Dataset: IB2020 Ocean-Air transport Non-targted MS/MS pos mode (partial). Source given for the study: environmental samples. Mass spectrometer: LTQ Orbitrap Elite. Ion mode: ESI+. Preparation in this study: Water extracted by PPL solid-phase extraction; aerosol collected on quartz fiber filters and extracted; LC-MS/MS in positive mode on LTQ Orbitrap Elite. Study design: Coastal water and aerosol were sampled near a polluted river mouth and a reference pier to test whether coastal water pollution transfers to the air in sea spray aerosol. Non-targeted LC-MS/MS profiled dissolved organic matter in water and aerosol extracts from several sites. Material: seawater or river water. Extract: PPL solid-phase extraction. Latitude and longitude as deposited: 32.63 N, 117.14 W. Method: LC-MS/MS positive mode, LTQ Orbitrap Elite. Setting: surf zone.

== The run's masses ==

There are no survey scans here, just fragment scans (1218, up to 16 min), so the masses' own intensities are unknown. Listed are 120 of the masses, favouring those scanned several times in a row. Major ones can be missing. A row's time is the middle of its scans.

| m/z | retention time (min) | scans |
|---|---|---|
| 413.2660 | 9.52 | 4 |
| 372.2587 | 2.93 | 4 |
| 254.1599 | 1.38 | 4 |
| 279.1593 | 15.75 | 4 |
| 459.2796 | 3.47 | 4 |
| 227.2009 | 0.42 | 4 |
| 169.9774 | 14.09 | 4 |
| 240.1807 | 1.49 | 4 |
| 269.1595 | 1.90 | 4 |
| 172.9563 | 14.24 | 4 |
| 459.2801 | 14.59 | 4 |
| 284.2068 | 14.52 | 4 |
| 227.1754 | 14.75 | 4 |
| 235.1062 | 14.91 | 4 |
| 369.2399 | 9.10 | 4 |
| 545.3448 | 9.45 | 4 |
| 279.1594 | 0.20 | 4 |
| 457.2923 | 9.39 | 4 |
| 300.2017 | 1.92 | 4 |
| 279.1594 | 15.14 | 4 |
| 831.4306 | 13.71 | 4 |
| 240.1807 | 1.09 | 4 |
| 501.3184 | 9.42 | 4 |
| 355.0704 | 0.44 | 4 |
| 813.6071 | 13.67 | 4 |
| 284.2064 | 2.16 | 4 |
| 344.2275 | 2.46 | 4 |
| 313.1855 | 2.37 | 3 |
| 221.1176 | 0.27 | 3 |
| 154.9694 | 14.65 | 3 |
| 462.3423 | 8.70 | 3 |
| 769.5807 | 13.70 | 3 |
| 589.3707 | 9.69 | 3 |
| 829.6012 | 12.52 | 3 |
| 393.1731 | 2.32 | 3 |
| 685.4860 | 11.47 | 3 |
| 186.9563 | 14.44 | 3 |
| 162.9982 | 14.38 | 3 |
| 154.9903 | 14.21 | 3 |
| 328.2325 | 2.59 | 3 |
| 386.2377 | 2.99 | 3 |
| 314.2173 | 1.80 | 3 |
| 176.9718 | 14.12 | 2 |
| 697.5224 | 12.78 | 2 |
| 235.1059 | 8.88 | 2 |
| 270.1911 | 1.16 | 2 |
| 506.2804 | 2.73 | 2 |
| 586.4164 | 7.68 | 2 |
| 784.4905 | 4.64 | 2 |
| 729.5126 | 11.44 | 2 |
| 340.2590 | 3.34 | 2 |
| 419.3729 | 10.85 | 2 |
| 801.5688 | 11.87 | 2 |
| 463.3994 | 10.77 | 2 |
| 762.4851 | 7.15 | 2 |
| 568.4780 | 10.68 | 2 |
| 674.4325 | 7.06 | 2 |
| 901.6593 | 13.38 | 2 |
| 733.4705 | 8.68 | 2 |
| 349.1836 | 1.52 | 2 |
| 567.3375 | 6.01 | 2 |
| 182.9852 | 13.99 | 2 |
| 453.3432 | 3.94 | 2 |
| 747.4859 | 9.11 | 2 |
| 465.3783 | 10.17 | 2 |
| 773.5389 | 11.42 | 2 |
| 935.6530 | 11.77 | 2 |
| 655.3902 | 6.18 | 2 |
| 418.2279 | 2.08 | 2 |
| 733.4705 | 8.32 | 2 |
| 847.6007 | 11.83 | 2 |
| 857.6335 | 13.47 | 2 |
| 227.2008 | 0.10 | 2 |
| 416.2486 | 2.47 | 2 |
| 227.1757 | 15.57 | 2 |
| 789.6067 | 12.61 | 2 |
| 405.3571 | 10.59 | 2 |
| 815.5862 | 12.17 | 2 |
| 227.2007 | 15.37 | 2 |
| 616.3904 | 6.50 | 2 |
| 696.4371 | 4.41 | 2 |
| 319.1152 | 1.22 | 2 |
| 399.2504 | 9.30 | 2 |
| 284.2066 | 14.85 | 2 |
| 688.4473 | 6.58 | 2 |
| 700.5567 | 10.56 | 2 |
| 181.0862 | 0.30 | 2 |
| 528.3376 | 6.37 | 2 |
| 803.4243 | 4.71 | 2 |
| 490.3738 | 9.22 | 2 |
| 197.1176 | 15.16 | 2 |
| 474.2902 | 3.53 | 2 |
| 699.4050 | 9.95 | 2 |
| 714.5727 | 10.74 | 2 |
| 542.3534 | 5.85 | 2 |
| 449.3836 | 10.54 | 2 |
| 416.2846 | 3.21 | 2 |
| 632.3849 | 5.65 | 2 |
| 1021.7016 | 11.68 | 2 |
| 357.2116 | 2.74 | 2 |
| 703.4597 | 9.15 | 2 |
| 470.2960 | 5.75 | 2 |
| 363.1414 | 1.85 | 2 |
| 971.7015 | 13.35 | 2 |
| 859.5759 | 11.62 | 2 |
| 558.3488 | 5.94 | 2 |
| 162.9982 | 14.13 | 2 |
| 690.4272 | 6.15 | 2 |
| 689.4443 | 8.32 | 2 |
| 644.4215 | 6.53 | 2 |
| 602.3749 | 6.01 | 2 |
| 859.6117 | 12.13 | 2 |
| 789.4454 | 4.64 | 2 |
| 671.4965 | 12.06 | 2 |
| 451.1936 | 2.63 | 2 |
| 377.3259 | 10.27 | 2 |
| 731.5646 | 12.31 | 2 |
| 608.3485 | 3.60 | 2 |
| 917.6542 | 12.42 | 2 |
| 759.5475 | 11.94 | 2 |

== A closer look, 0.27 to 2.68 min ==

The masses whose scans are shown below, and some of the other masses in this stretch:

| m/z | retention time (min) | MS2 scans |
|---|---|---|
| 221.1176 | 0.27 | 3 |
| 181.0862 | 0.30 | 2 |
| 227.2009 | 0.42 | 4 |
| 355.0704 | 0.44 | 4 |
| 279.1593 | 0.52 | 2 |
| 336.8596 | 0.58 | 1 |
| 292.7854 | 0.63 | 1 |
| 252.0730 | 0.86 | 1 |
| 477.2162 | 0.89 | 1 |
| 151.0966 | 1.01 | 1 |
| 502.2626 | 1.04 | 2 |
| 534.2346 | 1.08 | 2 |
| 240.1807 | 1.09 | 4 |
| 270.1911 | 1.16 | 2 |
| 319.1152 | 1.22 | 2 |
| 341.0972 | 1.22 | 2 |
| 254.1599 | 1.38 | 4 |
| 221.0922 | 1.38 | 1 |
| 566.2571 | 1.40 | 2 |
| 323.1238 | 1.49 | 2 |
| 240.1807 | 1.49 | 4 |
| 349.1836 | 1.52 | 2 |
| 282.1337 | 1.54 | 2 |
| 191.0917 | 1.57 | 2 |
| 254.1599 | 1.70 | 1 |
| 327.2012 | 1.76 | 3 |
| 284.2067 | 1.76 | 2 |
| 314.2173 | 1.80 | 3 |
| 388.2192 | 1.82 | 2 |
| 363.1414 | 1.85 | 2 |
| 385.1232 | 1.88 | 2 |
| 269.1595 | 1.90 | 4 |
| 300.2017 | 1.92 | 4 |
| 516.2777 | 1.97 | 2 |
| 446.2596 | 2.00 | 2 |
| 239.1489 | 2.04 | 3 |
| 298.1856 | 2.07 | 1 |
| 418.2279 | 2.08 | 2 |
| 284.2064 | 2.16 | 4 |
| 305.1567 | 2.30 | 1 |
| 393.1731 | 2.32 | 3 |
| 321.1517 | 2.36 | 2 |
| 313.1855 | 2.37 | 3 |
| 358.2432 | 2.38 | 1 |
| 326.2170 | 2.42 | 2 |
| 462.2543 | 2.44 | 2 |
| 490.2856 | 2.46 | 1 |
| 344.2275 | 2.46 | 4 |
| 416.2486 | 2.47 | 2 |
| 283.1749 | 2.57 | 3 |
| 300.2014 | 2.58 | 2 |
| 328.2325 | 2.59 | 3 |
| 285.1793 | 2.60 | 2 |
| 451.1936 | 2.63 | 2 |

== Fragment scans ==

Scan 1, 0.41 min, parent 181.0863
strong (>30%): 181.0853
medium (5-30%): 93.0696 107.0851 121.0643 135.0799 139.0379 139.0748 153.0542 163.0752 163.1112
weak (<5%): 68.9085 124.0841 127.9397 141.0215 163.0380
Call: Ion C10H13O3+, likely [M+H]+ of C10H12O3; structure open.
Peak assignments: m/z 93.0696 C7H9+ (C3H4O3 lost); m/z 107.0851 C8H11+ (C2H2O3 lost); m/z 121.0643 C8H9O+ (C2H4O2 lost); m/z 135.0799 C9H11O+ (CH2O2 lost); m/z 139.0379 C7H7O3+ (C3H6 lost); m/z 139.0748 C8H11O2+ (C2H2O lost); m/z 153.0542 C8H9O3+ (C2H4 lost); m/z 163.0752 C10H11O2+ (H2O lost); m/z 181.0853 C10H13O3+ (precursor)
Possible structures for C10H12O3 [M+H]+ (probability): COc1ccc(CCC(=O)O)cc1, p=0.11; something else, p=0.89

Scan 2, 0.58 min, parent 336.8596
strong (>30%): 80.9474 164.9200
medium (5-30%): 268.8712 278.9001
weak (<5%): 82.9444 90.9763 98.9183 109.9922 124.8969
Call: Reads as inorganic or metal-containing ion.

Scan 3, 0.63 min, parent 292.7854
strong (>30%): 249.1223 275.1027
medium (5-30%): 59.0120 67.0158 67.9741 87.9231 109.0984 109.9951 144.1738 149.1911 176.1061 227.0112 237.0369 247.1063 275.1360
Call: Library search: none. Formula: undetermined. Small ions: 59.0120 C2H3O2+.

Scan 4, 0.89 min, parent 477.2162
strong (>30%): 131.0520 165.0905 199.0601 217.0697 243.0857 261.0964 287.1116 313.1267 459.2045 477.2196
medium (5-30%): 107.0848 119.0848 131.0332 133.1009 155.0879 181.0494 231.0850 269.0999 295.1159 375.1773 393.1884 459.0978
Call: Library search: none. Tentative formulas, best first: C23H33N4O5S+ 0.19. Precursor loses H2O to 459.2045. Small ions: 119.0848 C9H11+, 107.0848 C8H11+.

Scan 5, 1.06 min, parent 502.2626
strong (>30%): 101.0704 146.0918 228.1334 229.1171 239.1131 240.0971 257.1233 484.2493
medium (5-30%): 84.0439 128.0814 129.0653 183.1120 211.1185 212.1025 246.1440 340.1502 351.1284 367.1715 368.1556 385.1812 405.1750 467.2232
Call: Ion C20H36N7O8+, likely [M+H]+ of C20H35N7O8; structure open. Likely class: Polypeptides.
Peak assignments: m/z 84.0439 C4H6NO+; m/z 101.0704 C4H9N2O+; m/z 128.0814 C5H10N3O+; m/z 129.0653 C5H9N2O2+; m/z 146.0918 C5H12N3O2+; m/z 183.1120 C9H15N2O2+; m/z 211.1185 C9H15N4O2+; m/z 212.1025 C9H14N3O3+; m/z 228.1334 C10H18N3O3+; m/z 229.1171 C10H17N2O4+; m/z 239.1131 C10H15N4O3+; m/z 367.1715 C15H23N6O5+ (C5H13NO3 lost); m/z 368.1556 C15H22N5O6+ (C5H14N2O2 lost); m/z 385.1812 C15H25N6O6+ (C5H11NO2 lost); m/z 405.1750 C19H25N4O6+; m/z 467.2232 C20H31N6O7+ (H2O + NH3 lost); m/z 484.2493 C20H34N7O7+ (H2O lost)
Possible structures for C20H35N7O8 [M+H]+ (probability): CC(C)C(NC(=O)C(CCC(N)=O)NC(=O)C(CCC(N)=O)NC(=O)C(N)CCC(N)=O)C(=O)O (in silico), p=0.17; something else, p=0.83

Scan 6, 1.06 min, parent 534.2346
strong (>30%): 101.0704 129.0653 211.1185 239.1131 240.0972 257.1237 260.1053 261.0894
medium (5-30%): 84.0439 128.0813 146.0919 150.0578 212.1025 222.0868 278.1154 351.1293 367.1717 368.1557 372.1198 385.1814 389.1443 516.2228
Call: Ion C20H36N7O8S+, likely [M+H]+ of C20H35N7O8S; structure open. Likely class: Polypeptides.
Peak assignments: m/z 84.0439 C4H6NO+; m/z 101.0704 C4H9N2O+; m/z 128.0813 C5H10N3O+; m/z 129.0653 C5H9N2O2+; m/z 146.0919 C5H12N3O2+; m/z 150.0578 C5H12NO2S+; m/z 211.1185 C9H15N4O2+; m/z 212.1025 C9H14N3O3+; m/z 222.0868 C10H12N3O3+; m/z 239.1131 C10H15N4O3+; m/z 257.1237 C10H17N4O4+; m/z 368.1557 C15H22N5O6+ (C5H14N2O2S lost); m/z 372.1198 C15H22N3O6S+ (C5H14N4O2 lost); m/z 385.1814 C15H25N6O6+ (C5H11NO2S lost); m/z 516.2228 C20H34N7O7S+ (H2O lost)
Possible structures for C20H35N7O8S [M+H]+ (probability): CSCCC(NC(=O)C(CCC(N)=O)NC(=O)C(CCC(N)=O)NC(=O)C(N)CCC(N)=O)C(=O)O (in silico), p=0.19; something else, p=0.81

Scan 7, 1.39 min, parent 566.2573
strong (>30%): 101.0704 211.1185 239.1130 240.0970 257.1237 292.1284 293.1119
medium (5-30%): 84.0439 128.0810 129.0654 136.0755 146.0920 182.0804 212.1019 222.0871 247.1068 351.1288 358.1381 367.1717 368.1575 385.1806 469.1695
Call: Ion C24H36N7O9+, likely [M+H]+ of C24H35N7O9; structure open. Likely class: Polypeptides.
Peak assignments: m/z 84.0439 C4H6NO+; m/z 101.0704 C4H9N2O+; m/z 128.0810 C5H10N3O+; m/z 129.0654 C5H9N2O2+; m/z 136.0755 C8H10NO+; m/z 146.0920 C5H12N3O2+; m/z 182.0804 C9H12NO3+; m/z 211.1185 C9H15N4O2+; m/z 212.1019 C9H14N3O3+; m/z 222.0871 C10H12N3O3+; m/z 239.1130 C10H15N4O3+; m/z 247.1068 C13H15N2O3+; m/z 257.1237 C10H17N4O4+; m/z 351.1288 C15H19N4O6+; m/z 358.1381 C18H20N3O5+; m/z 385.1806 C15H25N6O6+ (C9H11NO3 lost); m/z 469.1695 C23H25N4O7+
Possible structures for C24H35N7O9 [M+H]+ (probability): NC(=O)CCC(N)C(=O)NC(CCC(N)=O)C(=O)NC(CCC(N)=O)C(=O)NC(Cc1ccc(O)cc1)C(=O)O (in silico), p=0.21; something else, p=0.79

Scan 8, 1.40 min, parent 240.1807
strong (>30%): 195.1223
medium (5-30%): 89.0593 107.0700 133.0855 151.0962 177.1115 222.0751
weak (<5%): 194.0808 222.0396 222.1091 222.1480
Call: Ion C10H26NO5+, likely [M+NH4]+ of C10H22O5; structure open. Likely class: Organooxygen compounds.
Peak assignments: m/z 89.0593 C4H9O2+; m/z 107.0700 C4H11O3+ (C6H15NO2 lost); m/z 151.0962 C6H15O4+ (C4H11NO lost); m/z 177.1115 C8H17O4+; m/z 195.1223 C8H19O5+ (C2H7N lost)
Possible structures for C10H22O5 [M+NH4]+ (probability): 3,6,9,12-Tetraoxatetradecan-1-ol, CCOCCOCCOCCOCCO, p=0.43; something else, p=0.57

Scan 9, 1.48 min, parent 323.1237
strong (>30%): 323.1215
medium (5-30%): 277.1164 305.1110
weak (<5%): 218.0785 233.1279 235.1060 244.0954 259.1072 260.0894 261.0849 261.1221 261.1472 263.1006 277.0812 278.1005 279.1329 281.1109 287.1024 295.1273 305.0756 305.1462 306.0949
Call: Ion formula C15H19N2O6+; adduct and structure open.
Peak assignments: m/z 233.1279 C13H17N2O2+ (C2H2O4 lost); m/z 235.1060 C12H15N2O3+ (C3H4O3 lost); m/z 244.0954 C14H14NO3+ (CH5NO3 lost); m/z 259.1072 C14H15N2O3+ (CH2O2 + H2O lost); m/z 260.0894 C14H14NO4+ (CH5NO2 lost); m/z 261.0849 C13H13N2O4+ (C2H6O2 lost); m/z 261.1221 C14H17N2O3+ (CH2O3 lost); m/z 263.1006 C13H15N2O4+ (C2H4O2 lost); m/z 277.0812 C13H13N2O5+ (C2H6O lost); m/z 277.1164 C14H17N2O4+ (CH2O2 lost); m/z 278.1005 C14H16NO5+ (CH3NO lost); m/z 279.1329 C14H19N2O4+ (CO2 lost); m/z 281.1109 C13H17N2O5+ (C2H2O lost); m/z 287.1024 C15H15N2O4+ (2 H2O lost); m/z 295.1273 C14H19N2O5+ (CO lost); m/z 305.1110 C15H17N2O5+ (H2O lost); m/z 306.0949 C15H16NO6+ (NH3 lost); m/z 323.1215 C15H19N2O6+ (precursor)

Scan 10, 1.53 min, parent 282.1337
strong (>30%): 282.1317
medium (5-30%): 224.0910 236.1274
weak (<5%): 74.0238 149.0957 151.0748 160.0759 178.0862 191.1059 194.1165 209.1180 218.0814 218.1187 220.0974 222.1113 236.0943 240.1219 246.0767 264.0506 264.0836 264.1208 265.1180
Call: Ion C14H20NO5+, likely [M+H]+ of C14H19NO5; structure open.
Peak assignments: m/z 74.0238 C2H4NO2+; m/z 149.0957 C10H13O+ (C4H7NO4 lost); m/z 151.0748 C9H11O2+ (C5H9NO3 lost); m/z 160.0759 C10H10NO+ (C4H10O4 lost); m/z 178.0862 C10H12NO2+ (C4H8O3 lost); m/z 191.1059 C12H15O2+ (C2H5NO3 lost); m/z 194.1165 C11H16NO2+ (C3H4O3 lost); m/z 222.1113 C12H16NO3+ (C2H4O2 lost); m/z 224.0910 C11H14NO4+ (C3H6O lost); m/z 236.1274 C13H18NO3+ (CH2O2 lost); m/z 240.1219 C12H18NO4+ (C2H2O lost); m/z 264.1208 C14H18NO4+ (H2O lost); m/z 282.1317 C14H20NO5+ (precursor)
Possible structures for C14H19NO5 [M+H]+ (probability): CC(=O)C=CC=C(C)C1CNC(C(=O)O)C1CC(=O)O (in silico), p=0.22; something else, p=0.78

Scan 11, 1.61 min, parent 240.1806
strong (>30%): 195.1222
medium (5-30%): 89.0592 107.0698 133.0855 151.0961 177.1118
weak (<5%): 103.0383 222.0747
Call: Ion C10H26NO5+, likely [M+NH4]+ of C10H22O5; structure open. Likely class: Organooxygen compounds.
Peak assignments: m/z 89.0592 C4H9O2+; m/z 107.0698 C4H11O3+ (C6H15NO2 lost); m/z 151.0961 C6H15O4+ (C4H11NO lost); m/z 177.1118 C8H17O4+; m/z 195.1222 C8H19O5+ (C2H7N lost)
Possible structures for C10H22O5 [M+NH4]+ (probability): 3,6,9,12-Tetraoxatetradecan-1-ol, CCOCCOCCOCCOCCO, p=0.43; something else, p=0.57

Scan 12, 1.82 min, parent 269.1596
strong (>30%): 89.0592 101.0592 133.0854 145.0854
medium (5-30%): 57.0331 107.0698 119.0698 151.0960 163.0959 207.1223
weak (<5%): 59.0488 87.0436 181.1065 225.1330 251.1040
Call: Ion C11H25O7+, likely [M+H]+ of C11H24O7; structure open. Likely class: Glycerolipids.
Peak assignments: m/z 57.0331 C3H5O+; m/z 89.0592 C4H9O2+ (C7H16O5 lost); m/z 101.0592 C5H9O2+; m/z 107.0698 C4H11O3+ (C7H14O4 lost); m/z 119.0698 C5H11O3+ (C6H14O4 lost); m/z 145.0854 C7H13O3+; m/z 151.0960 C6H15O4+ (C5H10O3 lost); m/z 163.0959 C7H15O4+ (C4H10O3 lost); m/z 207.1223 C9H19O5+ (C2H6O2 lost); m/z 225.1330 C9H21O6+ (C2H4O lost)
Possible structures for C11H24O7 [M+H]+ (probability): 1,3-bis[2-(2-hydroxyethoxy)ethoxy]propan-2-ol, OCCOCCOCC(O)COCCOCCO, p=0.15; OCCOCCOCCOCC(O)COCCO (in silico), p=0.08; OCCOCCOCCOCCOCC(O)CO, p=0.08; 2-[2-[1,3-bis(2-hydroxyethoxy)propan-2-yloxy]ethoxy]ethanol, OCCOCCOC(COCCO)COCCO, p=0.04; something else, p=0.65

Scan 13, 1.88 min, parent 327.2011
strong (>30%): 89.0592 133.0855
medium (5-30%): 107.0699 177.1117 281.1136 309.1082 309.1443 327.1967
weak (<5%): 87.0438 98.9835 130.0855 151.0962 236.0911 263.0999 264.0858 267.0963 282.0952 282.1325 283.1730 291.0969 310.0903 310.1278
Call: Tentatively heptaethylene glycol, OCCOCCOCCOCCOCCOCCOCCO (C14H30O8, [M+H]+). Likely class: Organooxygen compounds.
Peak assignments: m/z 87.0438 C4H7O2+; m/z 89.0592 C4H9O2+; m/z 107.0699 C4H11O3+; m/z 177.1117 C8H17O4+ (C6H14O4 lost); m/z 327.1967 C14H31O8+ (precursor)
Possible structures for C14H30O8 [M+H]+ (probability): heptaethylene glycol, OCCOCCOCCOCCOCCOCCOCCO, p=0.57; something else, p=0.43

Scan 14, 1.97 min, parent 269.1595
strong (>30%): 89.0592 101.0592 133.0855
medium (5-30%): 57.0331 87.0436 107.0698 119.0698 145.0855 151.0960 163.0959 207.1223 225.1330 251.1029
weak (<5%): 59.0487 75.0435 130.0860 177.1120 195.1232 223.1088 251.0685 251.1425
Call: Ion C11H25O7+, likely [M+H]+ of C11H24O7; structure open. Likely class: Glycerolipids.
Peak assignments: m/z 57.0331 C3H5O+; m/z 75.0435 C3H7O2+ (C8H18O5 lost); m/z 87.0436 C4H7O2+; m/z 89.0592 C4H9O2+ (C7H16O5 lost); m/z 101.0592 C5H9O2+; m/z 107.0698 C4H11O3+ (C7H14O4 lost); m/z 119.0698 C5H11O3+ (C6H14O4 lost); m/z 145.0855 C7H13O3+; m/z 151.0960 C6H15O4+ (C5H10O3 lost); m/z 163.0959 C7H15O4+ (C4H10O3 lost); m/z 207.1223 C9H19O5+ (C2H6O2 lost); m/z 225.1330 C9H21O6+ (C2H4O lost)
Possible structures for C11H24O7 [M+H]+ (probability): 1,3-bis[2-(2-hydroxyethoxy)ethoxy]propan-2-ol, OCCOCCOCC(O)COCCOCCO, p=0.15; OCCOCCOCCOCC(O)COCCO (in silico), p=0.08; OCCOCCOCCOCCOCC(O)CO, p=0.08; 2-[2-[1,3-bis(2-hydroxyethoxy)propan-2-yloxy]ethoxy]ethanol, OCCOCCOC(COCCO)COCCO, p=0.04; something else, p=0.65

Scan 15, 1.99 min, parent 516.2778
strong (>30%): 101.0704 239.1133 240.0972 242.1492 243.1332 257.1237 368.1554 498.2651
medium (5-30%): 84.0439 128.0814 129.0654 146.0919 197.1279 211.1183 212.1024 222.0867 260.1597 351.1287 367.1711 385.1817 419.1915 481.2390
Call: Ion C21H38N7O8+, likely [M+H]+ of C21H37N7O8; structure open. Likely class: Polypeptides.
Peak assignments: m/z 84.0439 C4H6NO+; m/z 101.0704 C4H9N2O+; m/z 128.0814 C5H10N3O+; m/z 129.0654 C5H9N2O2+; m/z 146.0919 C5H12N3O2+; m/z 197.1279 C10H17N2O2+; m/z 211.1183 C9H15N4O2+; m/z 212.1024 C9H14N3O3+; m/z 222.0867 C10H12N3O3+; m/z 239.1133 C10H15N4O3+; m/z 242.1492 C11H20N3O3+; m/z 257.1237 C10H17N4O4+; m/z 351.1287 C17H21NO7+•; m/z 367.1711 C15H23N6O5+ (C6H15NO3 lost); m/z 368.1554 C15H22N5O6+ (C6H16N2O2 lost); m/z 385.1817 C15H25N6O6+ (C6H13NO2 lost); m/z 419.1915 C20H27N4O6+; m/z 481.2390 C21H33N6O7+ (H2O + NH3 lost); m/z 498.2651 C21H36N7O7+ (H2O lost)
Possible structures for C21H37N7O8 [M+H]+ (probability): CC(C)CC(NC(=O)C(CCC(N)=O)NC(=O)C(CCC(N)=O)NC(=O)C(N)CCC(N)=O)C(=O)O (in silico), p=0.07; CCC(C)C(NC(=O)C(CCC(N)=O)NC(=O)C(CCC(N)=O)NC(=O)C(N)CCC(N)=O)C(=O)O (in silico), p=0.05; something else, p=0.88

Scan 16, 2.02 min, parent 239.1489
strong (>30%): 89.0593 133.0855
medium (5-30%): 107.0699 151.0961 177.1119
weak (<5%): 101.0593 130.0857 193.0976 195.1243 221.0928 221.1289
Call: Ion formula C10H23O6+; adduct and structure open. Likely class: Organooxygen compounds. Possibly formed in the source.
Peak assignments: m/z 89.0593 C4H9O2+ (C6H14O4 lost); m/z 101.0593 C5H9O2+; m/z 107.0699 C4H11O3+ (C6H12O3 lost); m/z 151.0961 C6H15O4+ (C4H8O2 lost); m/z 177.1119 C8H17O4+ (C2H6O2 lost)

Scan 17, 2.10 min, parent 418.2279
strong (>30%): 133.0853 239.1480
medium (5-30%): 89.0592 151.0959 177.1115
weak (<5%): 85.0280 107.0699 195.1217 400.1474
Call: Ion C16H36NO11+, likely [M+NH4]+ of C16H32O11; structure open. Likely class: Organooxygen compounds.
Peak assignments: m/z 89.0592 C4H9O2+; m/z 151.0959 C6H15O4+; m/z 177.1115 C8H17O4+; m/z 195.1217 C8H19O5+; m/z 239.1480 C10H23O6+ (C6H13NO5 lost)
Possible structures for C16H32O11 [M+NH4]+ (probability): OCCOCCOCCOCCOCCOC1OC(CO)C(O)C(O)C1O (in silico), p=0.20; something else, p=0.80

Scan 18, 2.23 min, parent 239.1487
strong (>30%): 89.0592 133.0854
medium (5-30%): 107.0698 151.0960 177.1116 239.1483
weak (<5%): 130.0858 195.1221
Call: Ion formula C10H23O6+; adduct and structure open. Likely class: Organooxygen compounds. Possibly formed in the source.
Peak assignments: m/z 89.0592 C4H9O2+ (C6H14O4 lost); m/z 107.0698 C4H11O3+ (C6H12O3 lost); m/z 151.0960 C6H15O4+ (C4H8O2 lost); m/z 177.1116 C8H17O4+ (C2H6O2 lost); m/z 195.1221 C8H19O5+ (C2H4O lost); m/z 239.1483 C10H23O6+ (precursor)

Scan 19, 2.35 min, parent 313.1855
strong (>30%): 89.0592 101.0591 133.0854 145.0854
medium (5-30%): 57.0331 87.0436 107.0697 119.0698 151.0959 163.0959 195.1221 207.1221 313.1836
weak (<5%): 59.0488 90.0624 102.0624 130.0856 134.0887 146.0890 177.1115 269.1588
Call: Ion C13H29O8+, likely [M+H]+ of C13H28O8; structure open. Likely class: Glycerolipids.
Peak assignments: m/z 57.0331 C3H5O+; m/z 87.0436 C4H7O2+; m/z 89.0592 C4H9O2+; m/z 101.0591 C5H9O2+; m/z 107.0697 C4H11O3+; m/z 119.0698 C5H11O3+ (C8H18O5 lost); m/z 145.0854 C7H13O3+; m/z 151.0959 C6H15O4+ (C7H14O4 lost); m/z 163.0959 C7H15O4+ (C6H14O4 lost); m/z 177.1115 C8H17O4+ (C5H12O4 lost); m/z 195.1221 C8H19O5+ (C5H10O3 lost); m/z 207.1221 C9H19O5+ (C4H10O3 lost); m/z 313.1836 C13H29O8+ (precursor)
Possible structures for C13H28O8 [M+H]+ (probability): OCCOCCOCCOCC(O)COCCOCCO (in silico), p=0.13; OCCOCCOCCOCC(CO)OCCOCCO, p=0.08; OCCOCCOCC(COCCO)OCCOCCO, p=0.04; pentaerythritol ethoxylate (3/4 EO/OH), OCCOCC(COCCO)(COCCO)COCCO, p=0.03; something else, p=0.72

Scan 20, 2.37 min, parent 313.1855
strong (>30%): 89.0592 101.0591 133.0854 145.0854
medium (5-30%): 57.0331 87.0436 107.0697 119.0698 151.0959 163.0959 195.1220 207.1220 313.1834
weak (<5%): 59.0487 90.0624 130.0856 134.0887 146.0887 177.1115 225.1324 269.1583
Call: Ion C13H29O8+, likely [M+H]+ of C13H28O8; structure open. Likely class: Glycerolipids.
Peak assignments: m/z 57.0331 C3H5O+; m/z 87.0436 C4H7O2+; m/z 89.0592 C4H9O2+; m/z 101.0591 C5H9O2+; m/z 107.0697 C4H11O3+; m/z 119.0698 C5H11O3+ (C8H18O5 lost); m/z 145.0854 C7H13O3+; m/z 151.0959 C6H15O4+ (C7H14O4 lost); m/z 163.0959 C7H15O4+ (C6H14O4 lost); m/z 195.1220 C8H19O5+ (C5H10O3 lost); m/z 207.1220 C9H19O5+ (C4H10O3 lost); m/z 313.1834 C13H29O8+ (precursor)
Possible structures for C13H28O8 [M+H]+ (probability): OCCOCCOCCOCC(O)COCCOCCO (in silico), p=0.13; OCCOCCOCCOCC(CO)OCCOCCO, p=0.08; OCCOCCOCC(COCCO)OCCOCCO, p=0.04; pentaerythritol ethoxylate (3/4 EO/OH), OCCOCC(COCCO)(COCCO)COCCO, p=0.03; something else, p=0.72

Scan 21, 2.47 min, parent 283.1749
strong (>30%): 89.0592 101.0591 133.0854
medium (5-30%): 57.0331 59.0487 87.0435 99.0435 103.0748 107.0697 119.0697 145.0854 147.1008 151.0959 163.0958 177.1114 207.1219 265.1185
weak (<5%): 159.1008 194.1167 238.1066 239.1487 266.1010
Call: Ion formula C12H27O7+; adduct and structure open.
Peak assignments: m/z 57.0331 C3H5O+; m/z 59.0487 C3H7O+; m/z 87.0435 C4H7O2+; m/z 89.0592 C4H9O2+ (C8H18O5 lost); m/z 99.0435 C5H7O2+; m/z 101.0591 C5H9O2+; m/z 103.0748 C5H11O2+ (C7H16O5 lost); m/z 107.0697 C4H11O3+ (C8H16O4 lost); m/z 119.0697 C5H11O3+ (C7H16O4 lost); m/z 145.0854 C7H13O3+; m/z 147.1008 C7H15O3+ (C5H12O4 lost); m/z 151.0959 C6H15O4+ (C6H12O3 lost); m/z 163.0958 C7H15O4+ (C5H12O3 lost); m/z 177.1114 C8H17O4+ (C4H10O3 lost); m/z 207.1219 C9H19O5+ (C3H8O2 lost); m/z 239.1487 C10H23O6+ (C2H4O lost)

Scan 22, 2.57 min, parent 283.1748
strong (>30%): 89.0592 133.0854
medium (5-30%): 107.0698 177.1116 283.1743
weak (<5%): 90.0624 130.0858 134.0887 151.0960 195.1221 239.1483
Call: Hexaethylene glycol, C12H26O7, [M+H]+, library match (level 2). SMILES OCCOCCOCCOCCOCCOCCO. Compound class: Organooxygen compounds.
Peak assignments: m/z 89.0592 C4H9O2+ (piece *CCOCCO); m/z 151.0960 C6H15O4+ (piece *OCCOCCOCCO); m/z 177.1116 C8H17O4+ (piece *CCOCCOCCOCCO); m/z 195.1221 C8H19O5+ (piece *OCCOCCOCCOCCO); m/z 239.1483 C10H23O6+ (C2H4O lost); m/z 283.1743 C12H27O7+ (precursor)

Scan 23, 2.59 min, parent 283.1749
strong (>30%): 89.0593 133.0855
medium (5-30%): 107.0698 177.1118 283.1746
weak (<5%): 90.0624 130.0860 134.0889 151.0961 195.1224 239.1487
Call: Hexaethylene glycol, C12H26O7, [M+H]+, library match (level 2). SMILES C(COCCOCCO)OCCOCCOCCO. Belongs to Organic oxygen compounds > Organooxygen compounds.
Peak assignments: m/z 89.0593 C4H9O2+ (piece *CCOCCO); m/z 151.0961 C6H15O4+ (piece *OCCOCCOCCO); m/z 177.1118 C8H17O4+ (piece *CCOCCOCCOCCO); m/z 195.1224 C8H19O5+ (piece *OCCOCCOCCOCCO); m/z 239.1487 C10H23O6+ (C2H4O lost); m/z 283.1746 C12H27O7+ (precursor)

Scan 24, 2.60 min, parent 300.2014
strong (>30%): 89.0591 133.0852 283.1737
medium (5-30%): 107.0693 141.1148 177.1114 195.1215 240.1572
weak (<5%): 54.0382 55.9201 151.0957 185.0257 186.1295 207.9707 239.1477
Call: Hexaethylene glycol, OCCOCCOCCOCCOCCOCCO; C12H26O7, [M+NH4]+. No standard was run. Likely class: Organooxygen compounds.
Peak assignments: m/z 89.0591 C4H9O2+ (piece *CCOCCO); m/z 107.0693 C4H11O3+ (piece *OCCOCCO); m/z 151.0957 C6H15O4+ (piece *OCCOCCOCCO); m/z 195.1215 C8H19O5+ (piece *OCCOCCOCCOCCO); m/z 283.1737 C12H27O7+ (NH3 lost)
Possible structures for C12H26O7 [M+NH4]+ (probability): Hexaethylene glycol, OCCOCCOCCOCCOCCOCCO, p=0.93; something else, p=0.07

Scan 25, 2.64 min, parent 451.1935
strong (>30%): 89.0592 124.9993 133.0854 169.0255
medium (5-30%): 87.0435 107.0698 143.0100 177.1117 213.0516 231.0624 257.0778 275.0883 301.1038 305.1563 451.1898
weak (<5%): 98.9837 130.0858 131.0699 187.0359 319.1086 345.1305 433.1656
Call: Ion C16H36O12P+, likely [M+H]+ of C16H35O12P; structure open. Likely class: Organic phosphoric acids and derivatives.
Peak assignments: m/z 87.0435 C4H7O2+; m/z 89.0592 C4H9O2+; m/z 107.0698 C4H11O3+; m/z 124.9993 C2H6O4P+; m/z 143.0100 C2H8O5P+; m/z 169.0255 C4H10O5P+; m/z 177.1117 C8H17O4+; m/z 213.0516 C6H14O6P+; m/z 231.0624 C6H16O7P+; m/z 257.0778 C8H18O7P+ (C8H18O5 lost); m/z 275.0883 C8H20O8P+ (C8H16O4 lost); m/z 301.1038 C10H22O8P+ (C6H14O4 lost); m/z 451.1898 C16H36O12P+ (precursor)
Possible structures for C16H35O12P [M+H]+ (probability): O=P(O)(O)OCCOCCOCCOCCOCCOCCOCCOCCO (in silico), p=0.10; O=P(O)(OCCOCCOCCOCCO)OCCOCCOCCOCCO (in silico), p=0.06; something else, p=0.84

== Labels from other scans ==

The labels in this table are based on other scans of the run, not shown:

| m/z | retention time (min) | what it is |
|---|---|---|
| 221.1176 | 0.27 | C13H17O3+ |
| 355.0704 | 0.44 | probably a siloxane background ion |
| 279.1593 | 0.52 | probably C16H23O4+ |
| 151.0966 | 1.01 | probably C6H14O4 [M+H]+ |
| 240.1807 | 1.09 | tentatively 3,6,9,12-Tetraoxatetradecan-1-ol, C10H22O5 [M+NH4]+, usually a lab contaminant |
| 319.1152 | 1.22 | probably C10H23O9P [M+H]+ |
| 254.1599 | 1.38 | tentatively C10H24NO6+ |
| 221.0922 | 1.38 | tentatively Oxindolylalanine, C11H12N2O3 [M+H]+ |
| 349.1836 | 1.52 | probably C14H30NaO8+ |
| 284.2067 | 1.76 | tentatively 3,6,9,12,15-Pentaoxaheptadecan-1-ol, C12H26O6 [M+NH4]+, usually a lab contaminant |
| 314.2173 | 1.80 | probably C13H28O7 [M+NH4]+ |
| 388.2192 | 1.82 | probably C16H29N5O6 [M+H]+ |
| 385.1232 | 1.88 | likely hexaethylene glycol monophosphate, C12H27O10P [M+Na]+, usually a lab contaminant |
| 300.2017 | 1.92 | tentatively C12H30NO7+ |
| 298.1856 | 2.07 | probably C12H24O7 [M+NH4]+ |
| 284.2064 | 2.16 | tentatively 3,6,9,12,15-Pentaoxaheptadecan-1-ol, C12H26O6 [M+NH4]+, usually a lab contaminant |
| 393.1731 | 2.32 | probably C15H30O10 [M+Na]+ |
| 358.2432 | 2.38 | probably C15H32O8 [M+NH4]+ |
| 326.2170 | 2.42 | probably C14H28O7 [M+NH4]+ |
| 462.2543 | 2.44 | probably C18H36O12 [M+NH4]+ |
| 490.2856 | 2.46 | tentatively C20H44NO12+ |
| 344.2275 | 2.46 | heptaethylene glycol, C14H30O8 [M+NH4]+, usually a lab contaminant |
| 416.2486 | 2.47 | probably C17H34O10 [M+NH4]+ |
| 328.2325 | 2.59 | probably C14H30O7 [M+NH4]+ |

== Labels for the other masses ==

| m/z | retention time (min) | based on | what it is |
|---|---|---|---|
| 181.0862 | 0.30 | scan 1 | probably C10H12O3 [M+H]+ |
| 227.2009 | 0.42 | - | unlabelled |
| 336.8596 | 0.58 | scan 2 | probably an inorganic or metal-containing ion |
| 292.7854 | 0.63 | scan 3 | unlabelled |
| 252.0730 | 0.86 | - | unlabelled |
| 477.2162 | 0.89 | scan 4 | unlabelled |
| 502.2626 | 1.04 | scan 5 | probably C20H35N7O8 [M+H]+ |
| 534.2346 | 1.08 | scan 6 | probably C20H35N7O8S [M+H]+ |
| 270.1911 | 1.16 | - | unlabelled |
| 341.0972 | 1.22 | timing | probably [M+Na]+ of the molecule that gives 319.1152 (C10H23O9P) |
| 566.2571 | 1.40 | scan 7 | probably C24H35N7O9 [M+H]+ |
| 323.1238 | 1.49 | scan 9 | C15H19N2O6+ |
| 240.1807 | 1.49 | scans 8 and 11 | probably C10H22O5 [M+NH4]+ |
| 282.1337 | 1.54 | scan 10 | probably C14H19NO5 [M+H]+ |
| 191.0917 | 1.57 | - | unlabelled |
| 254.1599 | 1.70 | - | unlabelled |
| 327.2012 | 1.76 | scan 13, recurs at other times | tentatively heptaethylene glycol, C14H30O8 [M+H]+, usually a lab contaminant (perhaps background, or a peak's tail) |
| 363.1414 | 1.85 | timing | probably [M+H]+ of the molecule that gives 385.1232 (likely hexaethylene glycol monophosphate), usually a lab contaminant |
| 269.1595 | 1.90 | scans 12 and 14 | probably C11H24O7 [M+H]+ |
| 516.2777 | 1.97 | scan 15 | probably C21H37N7O8 [M+H]+ |
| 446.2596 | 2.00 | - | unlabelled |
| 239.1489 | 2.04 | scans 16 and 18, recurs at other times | C10H23O6+ (perhaps background, or a peak's tail) |
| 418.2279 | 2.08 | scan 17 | probably C16H32O11 [M+NH4]+ |
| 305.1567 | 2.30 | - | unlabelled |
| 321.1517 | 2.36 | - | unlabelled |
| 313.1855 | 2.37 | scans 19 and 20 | probably C13H28O8 [M+H]+ |
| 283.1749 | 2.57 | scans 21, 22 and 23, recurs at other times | putatively Hexaethylene glycol, C12H26O7 [M+H]+, usually a lab contaminant (perhaps background, or a peak's tail) |
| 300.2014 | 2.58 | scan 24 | Hexaethylene glycol, C12H26O7 [M+NH4]+, usually a lab contaminant |
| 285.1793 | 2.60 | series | likely an ethoxylated polymer, in a series 44.026 Da apart in neutral mass |
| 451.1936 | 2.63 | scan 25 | probably C16H35O12P [M+H]+ |

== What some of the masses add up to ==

- At 1.22 min, 2 masses probably come from one molecule, C10H23O9P: 319.1152 [M+H]+ and 341.0972 [M+Na]+.
- At 1.88 min, 2 masses probably come from one molecule, likely hexaethylene glycol monophosphate (C12H27O10P), usually a lab contaminant: 385.1232 [M+Na]+ and 363.1414 [M+H]+.